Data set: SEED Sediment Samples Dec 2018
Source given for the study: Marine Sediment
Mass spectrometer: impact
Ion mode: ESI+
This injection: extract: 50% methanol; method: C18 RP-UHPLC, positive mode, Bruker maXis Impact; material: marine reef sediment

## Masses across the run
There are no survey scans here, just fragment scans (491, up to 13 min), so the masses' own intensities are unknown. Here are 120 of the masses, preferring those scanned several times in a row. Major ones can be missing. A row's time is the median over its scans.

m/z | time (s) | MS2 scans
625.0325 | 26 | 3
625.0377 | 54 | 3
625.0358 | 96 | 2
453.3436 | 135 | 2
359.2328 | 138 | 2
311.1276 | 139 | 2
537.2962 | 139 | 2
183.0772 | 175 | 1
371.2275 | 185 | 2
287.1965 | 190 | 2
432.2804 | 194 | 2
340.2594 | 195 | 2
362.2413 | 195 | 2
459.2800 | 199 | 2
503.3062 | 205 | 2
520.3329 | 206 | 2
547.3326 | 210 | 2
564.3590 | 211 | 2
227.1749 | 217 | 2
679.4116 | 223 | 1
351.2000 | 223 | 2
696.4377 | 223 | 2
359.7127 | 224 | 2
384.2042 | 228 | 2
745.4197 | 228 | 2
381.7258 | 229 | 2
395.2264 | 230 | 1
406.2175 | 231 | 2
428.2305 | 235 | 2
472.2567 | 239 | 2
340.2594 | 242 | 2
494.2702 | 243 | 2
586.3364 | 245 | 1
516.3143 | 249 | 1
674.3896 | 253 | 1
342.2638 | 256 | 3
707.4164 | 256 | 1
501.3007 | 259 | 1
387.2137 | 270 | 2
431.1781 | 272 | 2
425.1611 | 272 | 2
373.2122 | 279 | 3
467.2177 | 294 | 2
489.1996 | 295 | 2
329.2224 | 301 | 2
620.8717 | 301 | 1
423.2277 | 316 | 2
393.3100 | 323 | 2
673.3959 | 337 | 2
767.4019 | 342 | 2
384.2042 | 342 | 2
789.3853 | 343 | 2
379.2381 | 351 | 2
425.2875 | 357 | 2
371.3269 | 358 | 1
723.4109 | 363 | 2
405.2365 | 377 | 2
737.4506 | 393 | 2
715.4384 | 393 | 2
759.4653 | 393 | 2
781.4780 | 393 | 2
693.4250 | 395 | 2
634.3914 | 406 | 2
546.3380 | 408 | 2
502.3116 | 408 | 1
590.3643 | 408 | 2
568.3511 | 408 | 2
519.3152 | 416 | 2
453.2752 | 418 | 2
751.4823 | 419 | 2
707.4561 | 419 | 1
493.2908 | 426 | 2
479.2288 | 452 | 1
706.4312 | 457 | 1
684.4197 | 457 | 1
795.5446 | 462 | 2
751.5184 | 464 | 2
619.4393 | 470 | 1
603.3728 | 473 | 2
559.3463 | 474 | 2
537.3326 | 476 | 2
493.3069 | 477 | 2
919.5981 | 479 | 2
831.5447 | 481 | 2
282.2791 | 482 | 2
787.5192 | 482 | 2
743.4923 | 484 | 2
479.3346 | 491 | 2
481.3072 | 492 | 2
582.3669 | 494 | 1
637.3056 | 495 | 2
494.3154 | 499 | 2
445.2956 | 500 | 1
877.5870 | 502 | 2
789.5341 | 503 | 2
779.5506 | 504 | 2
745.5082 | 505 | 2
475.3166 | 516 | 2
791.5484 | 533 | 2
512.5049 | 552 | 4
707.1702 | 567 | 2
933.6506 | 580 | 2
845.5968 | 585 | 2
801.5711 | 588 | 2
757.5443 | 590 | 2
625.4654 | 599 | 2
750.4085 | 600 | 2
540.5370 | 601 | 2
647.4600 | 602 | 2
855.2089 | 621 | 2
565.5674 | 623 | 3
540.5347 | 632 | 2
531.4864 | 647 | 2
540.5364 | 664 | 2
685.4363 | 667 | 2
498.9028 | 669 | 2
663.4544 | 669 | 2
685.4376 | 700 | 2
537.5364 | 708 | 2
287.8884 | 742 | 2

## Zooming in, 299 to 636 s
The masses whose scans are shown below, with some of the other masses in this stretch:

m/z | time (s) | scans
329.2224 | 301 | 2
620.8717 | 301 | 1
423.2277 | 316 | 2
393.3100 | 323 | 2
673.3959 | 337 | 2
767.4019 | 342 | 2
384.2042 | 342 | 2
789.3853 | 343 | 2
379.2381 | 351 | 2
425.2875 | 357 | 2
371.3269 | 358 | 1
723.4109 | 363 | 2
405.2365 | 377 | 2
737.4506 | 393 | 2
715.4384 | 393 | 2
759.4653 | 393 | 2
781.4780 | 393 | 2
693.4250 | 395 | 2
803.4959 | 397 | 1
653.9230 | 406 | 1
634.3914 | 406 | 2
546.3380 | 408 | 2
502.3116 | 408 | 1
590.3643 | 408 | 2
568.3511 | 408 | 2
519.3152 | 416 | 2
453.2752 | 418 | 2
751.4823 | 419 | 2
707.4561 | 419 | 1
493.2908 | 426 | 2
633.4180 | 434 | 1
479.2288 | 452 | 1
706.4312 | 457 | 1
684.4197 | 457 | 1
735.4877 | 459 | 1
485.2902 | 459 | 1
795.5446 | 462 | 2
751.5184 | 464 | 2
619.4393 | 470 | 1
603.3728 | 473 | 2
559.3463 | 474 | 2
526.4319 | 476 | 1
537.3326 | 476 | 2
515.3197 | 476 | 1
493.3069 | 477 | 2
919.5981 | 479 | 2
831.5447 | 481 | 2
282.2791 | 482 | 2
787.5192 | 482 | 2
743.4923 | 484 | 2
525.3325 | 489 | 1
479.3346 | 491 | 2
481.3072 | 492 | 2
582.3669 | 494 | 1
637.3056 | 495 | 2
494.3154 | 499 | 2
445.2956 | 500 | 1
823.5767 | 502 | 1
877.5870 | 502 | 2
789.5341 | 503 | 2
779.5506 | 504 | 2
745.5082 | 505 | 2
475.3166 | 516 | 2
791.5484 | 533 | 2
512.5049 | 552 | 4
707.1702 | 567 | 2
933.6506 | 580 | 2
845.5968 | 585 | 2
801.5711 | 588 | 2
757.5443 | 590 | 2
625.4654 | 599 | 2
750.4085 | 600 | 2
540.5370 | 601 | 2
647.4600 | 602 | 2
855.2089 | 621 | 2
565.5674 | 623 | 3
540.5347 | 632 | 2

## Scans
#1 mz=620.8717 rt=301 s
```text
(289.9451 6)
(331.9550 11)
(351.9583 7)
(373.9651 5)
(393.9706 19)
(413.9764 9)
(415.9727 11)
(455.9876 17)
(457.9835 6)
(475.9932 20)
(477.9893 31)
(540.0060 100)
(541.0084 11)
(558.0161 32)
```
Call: Likely inorganic or metal-containing ion.

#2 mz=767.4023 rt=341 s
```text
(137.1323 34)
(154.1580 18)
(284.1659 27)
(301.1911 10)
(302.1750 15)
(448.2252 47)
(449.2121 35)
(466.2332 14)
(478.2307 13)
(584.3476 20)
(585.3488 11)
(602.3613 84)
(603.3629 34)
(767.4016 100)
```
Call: C44H55N4O8+; most likely C44H54N4O8 as [M+H]+. No structure assigned.
Annotated peaks: 137.1323 = C10H17+; 154.1580 = C10H20N+; 301.1911 = C18H25N2O2+; 302.1750 = C18H24NO3+; 449.2121 = C31H29O3+; 466.2332 = C26H32N3O5+; 478.2307 = C24H34N2O8+•; 584.3476 = C36H46N3O4+ loss of C8H9NO4; 585.3488 = C40H45N2O2+ loss of C4H10N2O6; 602.3613 = C41H48NO3+ loss of C3H7N3O5; 767.4016 = precursor

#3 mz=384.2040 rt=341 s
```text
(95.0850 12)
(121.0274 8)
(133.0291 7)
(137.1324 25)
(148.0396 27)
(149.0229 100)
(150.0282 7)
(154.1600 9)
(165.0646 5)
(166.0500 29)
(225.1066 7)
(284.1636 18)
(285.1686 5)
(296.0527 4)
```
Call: Small ions: 137.1324 C10H17+, 95.0850 C7H11+. Formula: undetermined. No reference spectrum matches.

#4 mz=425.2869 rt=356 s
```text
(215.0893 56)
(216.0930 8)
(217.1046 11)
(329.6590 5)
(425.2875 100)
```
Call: C22H42NaO6+; most likely C22H42O6 as [M+Na]+. No structure assigned.
Annotated peaks: 215.0893 = C8H16NaO5+; 217.1046 = C8H18NaO5+; 425.2875 = precursor

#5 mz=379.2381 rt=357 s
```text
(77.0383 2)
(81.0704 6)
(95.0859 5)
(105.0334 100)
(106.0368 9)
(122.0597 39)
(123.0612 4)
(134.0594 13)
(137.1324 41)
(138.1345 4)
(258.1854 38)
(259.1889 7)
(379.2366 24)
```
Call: [M+H]+ of C24H30N2O2; best candidate, uncertain: N-[(5-benzamido-1,3,3-trimethylcyclohexyl)methyl]benzamide, CC1(C)CC(NC(=O)c2ccccc2)CC(C)(CNC(=O)c2ccccc2)C1. Class: Benzene and substituted derivatives.
Annotated peaks: 81.0704 = C6H9+; 95.0859 = C7H11+; 105.0334 = C7H5O+; 122.0597 = C7H8NO+; 134.0594 = C8H8NO+; 137.1324 = C10H17+; 258.1854 = C17H24NO+ loss of C7H7NO; 379.2366 = precursor
Possible structures for C24H30N2O2 [M+H]+ (probability): N-[(5-benzamido-1,3,3-trimethylcyclohexyl)methyl]benzamide, CC1(C)CC(NC(=O)c2ccccc2)CC(C)(CNC(=O)c2ccccc2)C1 0.64; N-[4-(2-benzamidopropan-2-yl)-1-methylcyclohexyl]benzamide, CC1(NC(=O)c2ccccc2)CCC(C(C)(C)NC(=O)c2ccccc2)CC1 0.04; something else 0.32

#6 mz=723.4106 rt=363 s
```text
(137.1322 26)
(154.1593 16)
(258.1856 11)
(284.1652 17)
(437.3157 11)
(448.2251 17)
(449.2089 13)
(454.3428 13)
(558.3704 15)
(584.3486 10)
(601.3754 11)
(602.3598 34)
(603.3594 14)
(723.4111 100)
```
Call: C43H55N4O6+; most likely C43H54N4O6 as [M+H]+. No structure assigned.
Annotated peaks: 137.1322 = C10H17+; 154.1593 = C10H20N+; 258.1856 = C17H24NO+; 284.1652 = C18H22NO2+; 437.3157 = C28H41N2O2+; 454.3428 = C28H44N3O2+; 584.3486 = C36H46N3O4+ loss of C7H9NO2; 603.3594 = C40H47N2O3+ loss of C3H8N2O3; 723.4111 = precursor

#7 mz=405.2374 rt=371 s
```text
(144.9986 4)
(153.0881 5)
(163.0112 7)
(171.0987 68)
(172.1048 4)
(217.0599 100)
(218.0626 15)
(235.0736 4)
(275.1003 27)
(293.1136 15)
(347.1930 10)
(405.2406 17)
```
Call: C18H39NaO6P+; most likely C18H39O6P as [M+Na]+. No structure assigned.
Annotated peaks: 153.0881 = C7H14NaO2+; 171.0987 = C7H16NaO3+; 217.0599 = C7H15NaO4P+ loss of C11H24O2; 405.2406 = precursor

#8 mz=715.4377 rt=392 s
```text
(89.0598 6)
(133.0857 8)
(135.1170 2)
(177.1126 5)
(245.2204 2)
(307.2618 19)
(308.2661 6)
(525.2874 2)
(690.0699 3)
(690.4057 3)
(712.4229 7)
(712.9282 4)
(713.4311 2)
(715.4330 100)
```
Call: Small ions: 135.1170 C10H15+, 133.0857 C6H13O3+, 89.0598 C4H9O2+. Formula: undetermined. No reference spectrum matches.

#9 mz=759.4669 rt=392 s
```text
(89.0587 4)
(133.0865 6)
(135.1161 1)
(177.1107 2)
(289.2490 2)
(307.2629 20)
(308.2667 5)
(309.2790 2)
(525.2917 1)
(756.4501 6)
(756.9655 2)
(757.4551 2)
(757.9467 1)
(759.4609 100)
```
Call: Small ions: 135.1161 C10H15+. Formula: undetermined. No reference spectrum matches.

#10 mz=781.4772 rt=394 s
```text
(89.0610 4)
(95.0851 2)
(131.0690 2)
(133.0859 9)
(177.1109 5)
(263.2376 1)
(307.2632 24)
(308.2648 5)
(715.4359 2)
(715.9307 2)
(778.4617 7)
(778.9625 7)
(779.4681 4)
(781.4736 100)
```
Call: Tentative composition C42H69O13+. This scan alone may not settle the call.
Annotated peaks: 95.0851 = C7H11+; 133.0859 = C6H13O3+; 177.1109 = C8H17O4+; 307.2632 = C20H35O2+

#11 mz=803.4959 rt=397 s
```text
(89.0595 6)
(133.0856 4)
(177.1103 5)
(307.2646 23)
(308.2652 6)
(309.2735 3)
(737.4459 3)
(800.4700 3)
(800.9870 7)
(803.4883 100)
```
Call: Small ions: 133.0856 C6H13O3+, 89.0595 C4H9O2+. Formula: undetermined. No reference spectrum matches.

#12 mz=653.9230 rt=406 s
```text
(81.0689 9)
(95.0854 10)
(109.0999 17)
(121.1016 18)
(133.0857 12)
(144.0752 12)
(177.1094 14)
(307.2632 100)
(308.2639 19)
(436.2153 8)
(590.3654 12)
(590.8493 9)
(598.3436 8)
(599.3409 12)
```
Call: Small ions: 133.0857 C6H13O3+, 121.1016 C9H13+, 95.0854 C7H11+. Formula: undetermined. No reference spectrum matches.

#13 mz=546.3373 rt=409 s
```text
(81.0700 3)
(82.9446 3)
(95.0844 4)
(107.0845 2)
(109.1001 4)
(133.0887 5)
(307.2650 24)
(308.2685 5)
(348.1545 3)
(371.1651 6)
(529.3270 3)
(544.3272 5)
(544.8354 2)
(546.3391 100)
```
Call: Small ions: 81.0700 C6H9+. Formula: undetermined. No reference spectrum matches.

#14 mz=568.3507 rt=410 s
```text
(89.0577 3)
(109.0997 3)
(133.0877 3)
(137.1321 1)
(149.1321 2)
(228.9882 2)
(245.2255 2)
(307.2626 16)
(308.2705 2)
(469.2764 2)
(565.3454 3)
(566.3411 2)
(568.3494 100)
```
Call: Small ions: 149.1321 C11H17+, 137.1321 C10H17+. Formula: undetermined. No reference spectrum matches.

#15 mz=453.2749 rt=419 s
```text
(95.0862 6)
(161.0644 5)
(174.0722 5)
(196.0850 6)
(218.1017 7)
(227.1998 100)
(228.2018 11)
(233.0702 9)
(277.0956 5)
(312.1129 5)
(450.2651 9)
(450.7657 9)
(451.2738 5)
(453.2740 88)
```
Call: [M+H]+ of C27H36N2O4; best candidate, uncertain: Repaglinide, CCOc1cc(CC(=O)NC(CC(C)C)c2ccccc2N2CCCCC2)ccc1C(=O)O. This scan alone may not settle the call.
Annotated peaks: 95.0862 = C7H11+; 227.1998 = C14H27O2+; 233.0702 = C15H9N2O+; 453.2740 = precursor
Possible structures for C27H36N2O4 [M+H]+ (probability): Repaglinide, CCOc1cc(CC(=O)NC(CC(C)C)c2ccccc2N2CCCCC2)ccc1C(=O)O 0.56; something else 0.44

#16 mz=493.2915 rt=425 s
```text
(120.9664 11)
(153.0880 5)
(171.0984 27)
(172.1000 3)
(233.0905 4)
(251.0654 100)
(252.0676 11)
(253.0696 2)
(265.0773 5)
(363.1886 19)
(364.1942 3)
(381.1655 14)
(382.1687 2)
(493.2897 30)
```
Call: C22H47NaO8P+; most likely C22H47O8P as [M+Na]+. No structure assigned.
Annotated peaks: 153.0880 = C7H14NaO2+; 171.0984 = C7H16NaO3+; 251.0654 = C7H17NaO6P+; 381.1655 = C14H31NaO8P+ loss of C8H16; 493.2897 = precursor

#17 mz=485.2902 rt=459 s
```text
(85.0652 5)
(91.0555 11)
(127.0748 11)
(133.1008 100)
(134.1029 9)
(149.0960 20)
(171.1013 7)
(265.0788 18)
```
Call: [M+H]+ of C29H40O6, probably CCCc1ccc(C2OC(C(O)CO)C3OC(c4ccc(CCC)cc4)OC(CCC)C3O2)cc1. Class: Benzene and substituted derivatives.
Annotated peaks: 85.0652 = C5H9O+; 127.0748 = C7H11O2+; 133.1008 = C10H13+; 149.0960 = C10H13O+; 171.1013 = C9H15O3+
Possible structures for C29H40O6 [M+H]+ (probability): CCCc1ccc(C2OC(C(O)CO)C3OC(c4ccc(CCC)cc4)OC(CCC)C3O2)cc1 0.73; something else 0.27

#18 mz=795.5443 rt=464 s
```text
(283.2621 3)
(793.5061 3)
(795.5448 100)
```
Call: Tentative composition C39H80NaO14+. This ion alone may not settle the call.

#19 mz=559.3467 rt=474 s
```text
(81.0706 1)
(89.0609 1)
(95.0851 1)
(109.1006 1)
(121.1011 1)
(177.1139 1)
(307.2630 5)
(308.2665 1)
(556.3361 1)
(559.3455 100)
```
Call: Small ions: 121.1011 C9H13+, 109.1006 C8H13+, 95.0851 C7H11+. Formula: undetermined. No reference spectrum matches.

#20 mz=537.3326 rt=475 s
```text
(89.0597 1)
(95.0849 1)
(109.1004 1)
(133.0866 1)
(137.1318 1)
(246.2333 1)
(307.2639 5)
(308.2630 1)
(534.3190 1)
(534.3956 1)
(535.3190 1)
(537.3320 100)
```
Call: Small ions: 137.1318 C10H17+, 109.1004 C8H13+, 95.0849 C7H11+, 89.0597 C4H9O2+. Candidate ion formulas, none certain: C30H50O6P+, score 0.10. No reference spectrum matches.

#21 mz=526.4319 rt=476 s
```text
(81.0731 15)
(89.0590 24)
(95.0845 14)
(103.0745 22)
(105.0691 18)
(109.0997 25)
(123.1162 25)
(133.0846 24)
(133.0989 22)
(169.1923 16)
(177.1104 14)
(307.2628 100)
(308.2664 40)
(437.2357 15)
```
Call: Tentative composition C27H60NO8+. The call may need more than this one scan.

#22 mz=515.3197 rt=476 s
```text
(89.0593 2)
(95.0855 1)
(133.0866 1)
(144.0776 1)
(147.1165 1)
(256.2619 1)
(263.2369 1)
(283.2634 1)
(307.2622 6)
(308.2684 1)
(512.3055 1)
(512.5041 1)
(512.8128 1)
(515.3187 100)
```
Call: Small ions: 147.1165 C11H15+, 95.0855 C7H11+, 89.0593 C4H9O2+. Formula: undetermined. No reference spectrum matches.

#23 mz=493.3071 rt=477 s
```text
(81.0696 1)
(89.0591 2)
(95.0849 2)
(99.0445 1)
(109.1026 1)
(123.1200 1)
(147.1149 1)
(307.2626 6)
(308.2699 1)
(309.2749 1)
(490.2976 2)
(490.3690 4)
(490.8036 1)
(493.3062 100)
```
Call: Tentative composition C30H41N2O4+. This scan alone may not settle the call.

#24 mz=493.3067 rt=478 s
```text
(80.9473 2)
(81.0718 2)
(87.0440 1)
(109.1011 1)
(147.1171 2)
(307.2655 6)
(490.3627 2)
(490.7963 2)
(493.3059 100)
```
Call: Tentative composition C30H41N2O4+. This scan alone may not settle the call.

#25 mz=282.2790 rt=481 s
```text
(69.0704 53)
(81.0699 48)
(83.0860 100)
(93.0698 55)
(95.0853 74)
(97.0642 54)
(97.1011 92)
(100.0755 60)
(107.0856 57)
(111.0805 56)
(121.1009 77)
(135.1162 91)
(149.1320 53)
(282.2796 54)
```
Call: A weak lead: FA 18:1 amide, C18H35NO, [M+H]+.
Annotated peaks: 69.0704 = C5H9+; 81.0699 = C6H9+; 83.0860 = C6H11+ loss of C12H25NO; 93.0698 = C7H9+; 95.0853 = C7H11+ loss of C11H25NO; 97.0642 = C6H9O+ loss of C12H27N; 97.1011 = C7H13+ loss of C11H23NO; 100.0755 = C5H10NO+ loss of C13H26; 107.0856 = C8H11+; 111.0805 = C7H11O+ loss of C11H25N; 121.1009 = C9H13+; 135.1162 = C10H15+; 149.1320 = C11H17+; 282.2796 = precursor

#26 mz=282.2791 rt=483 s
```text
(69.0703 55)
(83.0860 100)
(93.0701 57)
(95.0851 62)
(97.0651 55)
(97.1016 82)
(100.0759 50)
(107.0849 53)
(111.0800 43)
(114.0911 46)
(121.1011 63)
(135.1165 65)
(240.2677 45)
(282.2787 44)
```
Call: A weak lead: FA 18:1 amide, C18H35NO, [M+H]+.
Annotated peaks: 69.0703 = C5H9+; 83.0860 = C6H11+ loss of C12H25NO; 93.0701 = C7H9+; 95.0851 = C7H11+ loss of C11H25NO; 97.0651 = C6H9O+ loss of C12H27N; 97.1016 = C7H13+ loss of C11H23NO; 100.0759 = C5H10NO+ loss of C13H26; 107.0849 = C8H11+; 111.0800 = C7H11O+ loss of C11H25N; 114.0911 = C6H12NO+ loss of C12H24; 121.1011 = C9H13+; 135.1165 = C10H15+; 240.2677 = C16H34N+ loss of C2H2O; 282.2787 = precursor

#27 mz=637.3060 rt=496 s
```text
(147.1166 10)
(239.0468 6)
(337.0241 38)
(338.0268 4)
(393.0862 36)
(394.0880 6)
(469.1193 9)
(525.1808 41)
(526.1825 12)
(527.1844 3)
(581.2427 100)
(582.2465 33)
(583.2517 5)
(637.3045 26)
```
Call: Tentative composition C33H51O8P2+.
Annotated peaks: 147.1166 = C11H15+; 239.0468 = C11H12O4P+; 337.0241 = C11H15O8P2+; 393.0862 = C15H23O8P2+; 525.1808 = C25H35O8P2+ loss of C8H16; 581.2427 = C29H43O8P2+ loss of C4H8; 637.3045 = precursor
Possible structures for C33H50O8P2 [M+H]+ (probability): CC(C)(C)c1ccc(OP2(=O)OCC3(CO2)COP(=O)(Oc2ccc(C(C)(C)C)cc2C(C)(C)C)OC3)c(C(C)(C)C)c1 0.47; something else 0.53

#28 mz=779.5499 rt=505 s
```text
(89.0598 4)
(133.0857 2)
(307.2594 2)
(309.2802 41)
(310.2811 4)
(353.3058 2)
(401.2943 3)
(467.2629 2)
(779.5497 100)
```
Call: Small ions: 133.0857 C6H13O3+, 89.0598 C4H9O2+. Formula: undetermined. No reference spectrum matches.

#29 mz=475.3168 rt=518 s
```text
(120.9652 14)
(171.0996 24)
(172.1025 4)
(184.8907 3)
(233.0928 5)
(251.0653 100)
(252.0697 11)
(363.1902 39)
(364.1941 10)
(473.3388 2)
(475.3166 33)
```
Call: C23H49NaO6P+; most likely C23H49O6P as [M+Na]+. No structure assigned.
Annotated peaks: 171.0996 = C7H16NaO3+; 251.0653 = C7H17NaO6P+; 363.1902 = C15H33NaO6P+ loss of C8H16; 475.3166 = precursor

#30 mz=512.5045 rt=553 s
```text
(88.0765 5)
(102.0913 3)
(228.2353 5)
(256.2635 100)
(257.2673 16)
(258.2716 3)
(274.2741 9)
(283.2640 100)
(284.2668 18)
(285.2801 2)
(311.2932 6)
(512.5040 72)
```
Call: The ion is C32H66NO3+.

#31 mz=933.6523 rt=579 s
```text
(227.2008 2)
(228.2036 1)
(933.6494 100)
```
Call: Tentative composition C48H94NaO15+.
Annotated peaks: 227.2008 = C14H27O2+; 933.6494 = precursor
Possible structures for C48H94O15 [M+Na]+ (probability): CCCCCCCCCCCC(=O)OCCOCCOCCOCCOCCOCCOCCOCCOCCOCCOCCOCCOC(=O)CCCCCCCCCCC 0.46; something else 0.54

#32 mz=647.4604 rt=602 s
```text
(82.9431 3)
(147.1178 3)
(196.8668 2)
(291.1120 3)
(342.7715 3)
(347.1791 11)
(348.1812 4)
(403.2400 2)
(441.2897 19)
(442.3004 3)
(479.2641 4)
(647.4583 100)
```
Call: [M+H]+ of C42H63O3P; best candidate, uncertain: Irgafos 168, CC(C)(C)c1ccc(OP(Oc2ccc(C(C)(C)C)cc2C(C)(C)C)Oc2ccc(C(C)(C)C)cc2C(C)(C)C)c(C(C)(C)C)c1. This scan alone may not settle the call.
Annotated peaks: 347.1791 = C27H23+; 403.2400 = C24H36O3P+; 647.4583 = precursor
Possible structures for C42H63O3P [M+H]+ (probability): Irgafos 168, CC(C)(C)c1ccc(OP(Oc2ccc(C(C)(C)C)cc2C(C)(C)C)Oc2ccc(C(C)(C)C)cc2C(C)(C)C)c(C(C)(C)C)c1 0.64; tris(2,6-ditert-butylphenyl) phosphite, CC(C)(C)c1cccc(C(C)(C)C)c1OP(Oc1c(C(C)(C)C)cccc1C(C)(C)C)Oc1c(C(C)(C)C)cccc1C(C)(C)C 0.04; tris(2,3-ditert-butylphenyl) phosphite, CC(C)(C)c1cccc(OP(Oc2cccc(C(C)(C)C)c2C(C)(C)C)Oc2cccc(C(C)(C)C)c2C(C)(C)C)c1C(C)(C)C 0.03; something else 0.29

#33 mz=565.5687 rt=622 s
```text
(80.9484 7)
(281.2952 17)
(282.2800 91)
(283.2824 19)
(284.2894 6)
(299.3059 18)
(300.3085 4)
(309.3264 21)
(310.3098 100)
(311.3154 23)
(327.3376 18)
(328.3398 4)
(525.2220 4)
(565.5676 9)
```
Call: Likely N-[2-(hexadecanoylamino)ethyl]octadecanamide, CCCCCCCCCCCCCCCCCC(=O)NCCNC(=O)CCCCCCCCCCCCCCC or a close isomer (C36H72N2O2, [M+H]+).
Annotated peaks: 281.2952 = C18H37N2+; 299.3059 = C18H39N2O+; 309.3264 = C20H41N2+; 310.3098 = C20H40NO+; 327.3376 = C20H43N2O+; 565.5676 = precursor

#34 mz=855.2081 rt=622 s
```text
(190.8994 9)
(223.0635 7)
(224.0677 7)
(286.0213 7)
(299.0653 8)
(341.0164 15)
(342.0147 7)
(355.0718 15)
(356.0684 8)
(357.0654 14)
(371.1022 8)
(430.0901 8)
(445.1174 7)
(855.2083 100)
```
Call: Likely siloxane background ion.

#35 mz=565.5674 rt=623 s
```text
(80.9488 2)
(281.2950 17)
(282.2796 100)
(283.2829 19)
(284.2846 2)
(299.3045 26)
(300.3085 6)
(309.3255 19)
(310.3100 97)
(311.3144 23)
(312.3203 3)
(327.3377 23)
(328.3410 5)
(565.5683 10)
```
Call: Likely N-[2-(hexadecanoylamino)ethyl]octadecanamide, CCCCCCCCCCCCCCCCCC(=O)NCCNC(=O)CCCCCCCCCCCCCCC or a close isomer (C36H72N2O2, [M+H]+).
Annotated peaks: 281.2950 = C18H37N2+; 282.2796 = C18H36NO+; 299.3045 = C18H39N2O+; 309.3255 = C20H41N2+; 310.3100 = C20H40NO+; 327.3377 = C20H43N2O+; 565.5683 = precursor

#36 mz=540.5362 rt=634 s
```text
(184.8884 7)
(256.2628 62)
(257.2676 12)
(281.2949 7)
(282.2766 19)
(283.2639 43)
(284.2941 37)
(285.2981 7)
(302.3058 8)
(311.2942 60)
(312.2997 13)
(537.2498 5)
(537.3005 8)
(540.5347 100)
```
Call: The ion is C34H70NO3+. This scan alone may not settle the call.
Annotated peaks: 256.2628 = C16H34NO+; 284.2941 = C18H38NO+; 302.3058 = C18H40NO2+; 311.2942 = C20H39O2+; 540.5347 = precursor

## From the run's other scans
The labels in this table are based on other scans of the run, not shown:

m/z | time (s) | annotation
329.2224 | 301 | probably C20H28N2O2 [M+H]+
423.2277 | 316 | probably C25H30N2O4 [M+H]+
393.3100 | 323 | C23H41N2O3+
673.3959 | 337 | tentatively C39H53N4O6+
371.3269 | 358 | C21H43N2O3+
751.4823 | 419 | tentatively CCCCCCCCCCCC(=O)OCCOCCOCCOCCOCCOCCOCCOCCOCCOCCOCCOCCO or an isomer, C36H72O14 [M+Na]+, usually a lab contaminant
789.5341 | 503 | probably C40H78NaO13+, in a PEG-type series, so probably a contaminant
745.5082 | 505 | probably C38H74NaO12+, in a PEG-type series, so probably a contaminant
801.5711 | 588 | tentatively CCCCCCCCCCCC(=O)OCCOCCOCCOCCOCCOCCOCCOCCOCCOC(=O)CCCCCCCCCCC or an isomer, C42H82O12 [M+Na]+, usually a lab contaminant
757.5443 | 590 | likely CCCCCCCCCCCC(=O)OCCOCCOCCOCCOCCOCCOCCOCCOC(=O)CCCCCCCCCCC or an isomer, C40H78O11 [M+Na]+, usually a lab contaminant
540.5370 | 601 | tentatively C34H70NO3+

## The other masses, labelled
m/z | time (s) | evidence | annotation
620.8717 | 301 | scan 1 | probably an inorganic or metal-containing ion
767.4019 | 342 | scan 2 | probably C44H54N4O8 [M+H]+
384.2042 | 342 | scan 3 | not assigned
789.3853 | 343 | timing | probably [M+Na]+ of the molecule that gives 767.4019 (C44H54N4O8)
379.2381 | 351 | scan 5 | tentatively N-[(5-benzamido-1,3,3-trimethylcyclohexyl)methyl]benzamide, C24H30N2O2 [M+H]+, usually a lab contaminant
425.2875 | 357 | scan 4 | probably C22H42O6 [M+Na]+
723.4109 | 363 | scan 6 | probably C43H54N4O6 [M+H]+
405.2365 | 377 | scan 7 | probably C18H39O6P [M+Na]+
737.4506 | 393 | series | likely a PEG-type polymer or detergent, one of a series 44.026 Da apart in neutral mass
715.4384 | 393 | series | likely a PEG-type polymer or detergent, one of a series 44.026 Da apart in neutral mass
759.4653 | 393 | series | likely a PEG-type polymer or detergent, one of a series 44.026 Da apart in neutral mass
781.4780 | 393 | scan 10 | tentatively C42H69O13+, in a PEG-type series, so probably a contaminant
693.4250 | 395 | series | likely a PEG-type polymer or detergent, one of a series 44.026 Da apart in neutral mass
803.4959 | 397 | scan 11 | not assigned
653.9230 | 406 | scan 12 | not assigned
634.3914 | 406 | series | likely a PEG-type polymer or detergent, one of a series 44.026 Da apart in neutral mass
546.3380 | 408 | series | likely a PEG-type polymer or detergent, one of a series 44.026 Da apart in neutral mass
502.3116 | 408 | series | likely a PEG-type polymer or detergent, one of a series 44.026 Da apart in neutral mass
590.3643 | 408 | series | likely a PEG-type polymer or detergent, one of a series 44.026 Da apart in neutral mass
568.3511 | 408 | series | likely a PEG-type polymer or detergent, one of a series 44.026 Da apart in neutral mass
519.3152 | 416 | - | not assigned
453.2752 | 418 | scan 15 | tentatively Repaglinide, C27H36N2O4 [M+H]+
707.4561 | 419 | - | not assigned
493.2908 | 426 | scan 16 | probably C22H47O8P [M+Na]+
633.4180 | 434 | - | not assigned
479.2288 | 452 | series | likely a PEG-type polymer or detergent, one of a series 44.026 Da apart in neutral mass
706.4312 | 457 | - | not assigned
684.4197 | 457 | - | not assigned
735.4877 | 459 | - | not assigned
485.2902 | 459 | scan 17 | likely CCCc1ccc(C2OC(C(O)CO)C3OC(c4ccc(CCC)cc4)OC(CCC)C3O2)cc1, C29H40O6 [M+H]+
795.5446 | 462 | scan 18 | tentatively C39H80NaO14+
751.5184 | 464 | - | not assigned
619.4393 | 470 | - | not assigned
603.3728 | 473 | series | likely a PEG-type polymer or detergent, one of a series 44.026 Da apart in neutral mass
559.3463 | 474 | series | likely a PEG-type polymer or detergent, one of a series 44.026 Da apart in neutral mass
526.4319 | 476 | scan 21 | tentatively C27H60NO8+
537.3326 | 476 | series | likely a PEG-type polymer or detergent, one of a series 44.026 Da apart in neutral mass
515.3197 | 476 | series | likely a PEG-type polymer or detergent, one of a series 44.026 Da apart in neutral mass
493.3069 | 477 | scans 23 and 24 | tentatively C30H41N2O4+
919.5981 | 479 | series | likely a PEG-type polymer or detergent, one of a series 44.026 Da apart in neutral mass
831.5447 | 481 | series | likely a PEG-type polymer or detergent, one of a series 44.026 Da apart in neutral mass
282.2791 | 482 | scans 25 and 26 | tentatively FA 18:1 amide, C18H35NO [M+H]+, usually a lab contaminant
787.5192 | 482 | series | likely a PEG-type polymer or detergent, one of a series 44.026 Da apart in neutral mass
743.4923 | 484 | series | likely a PEG-type polymer or detergent, one of a series 44.026 Da apart in neutral mass
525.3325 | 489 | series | likely a PEG-type polymer or detergent, one of a series 44.026 Da apart in neutral mass
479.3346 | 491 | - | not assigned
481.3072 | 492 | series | likely a PEG-type polymer or detergent, one of a series 44.026 Da apart in neutral mass
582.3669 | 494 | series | likely a PEG-type polymer or detergent, one of a series 44.026 Da apart in neutral mass
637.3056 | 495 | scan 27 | tentatively C33H51O8P2+
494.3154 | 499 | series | likely a PEG-type polymer or detergent, one of a series 44.026 Da apart in neutral mass
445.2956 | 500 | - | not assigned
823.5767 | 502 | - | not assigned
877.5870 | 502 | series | likely a PEG-type polymer or detergent, one of a series 44.026 Da apart in neutral mass
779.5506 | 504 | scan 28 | not assigned
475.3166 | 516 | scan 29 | probably C23H49O6P [M+Na]+
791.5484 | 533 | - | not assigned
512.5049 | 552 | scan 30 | probably C32H66NO3+
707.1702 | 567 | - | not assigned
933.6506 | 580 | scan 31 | tentatively C48H94NaO15+, in a PEG-type series, so probably a contaminant
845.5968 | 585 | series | likely a PEG-type polymer or detergent, one of a series 44.026 Da apart in neutral mass
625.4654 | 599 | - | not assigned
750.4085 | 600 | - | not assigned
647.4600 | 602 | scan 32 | tentatively Irgafos 168, C42H63O3P [M+H]+, usually a lab contaminant
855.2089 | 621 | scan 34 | probably a siloxane background ion
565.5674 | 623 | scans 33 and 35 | likely N-[2-(hexadecanoylamino)ethyl]octadecanamide or an isomer, C36H72N2O2 [M+H]+, usually a lab contaminant
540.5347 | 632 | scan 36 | probably C34H70NO3+

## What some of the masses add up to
- At 342 s, 2 masses probably come from one molecule, C44H54N4O8: 767.4019 [M+H]+ and 789.3853 [M+Na]+.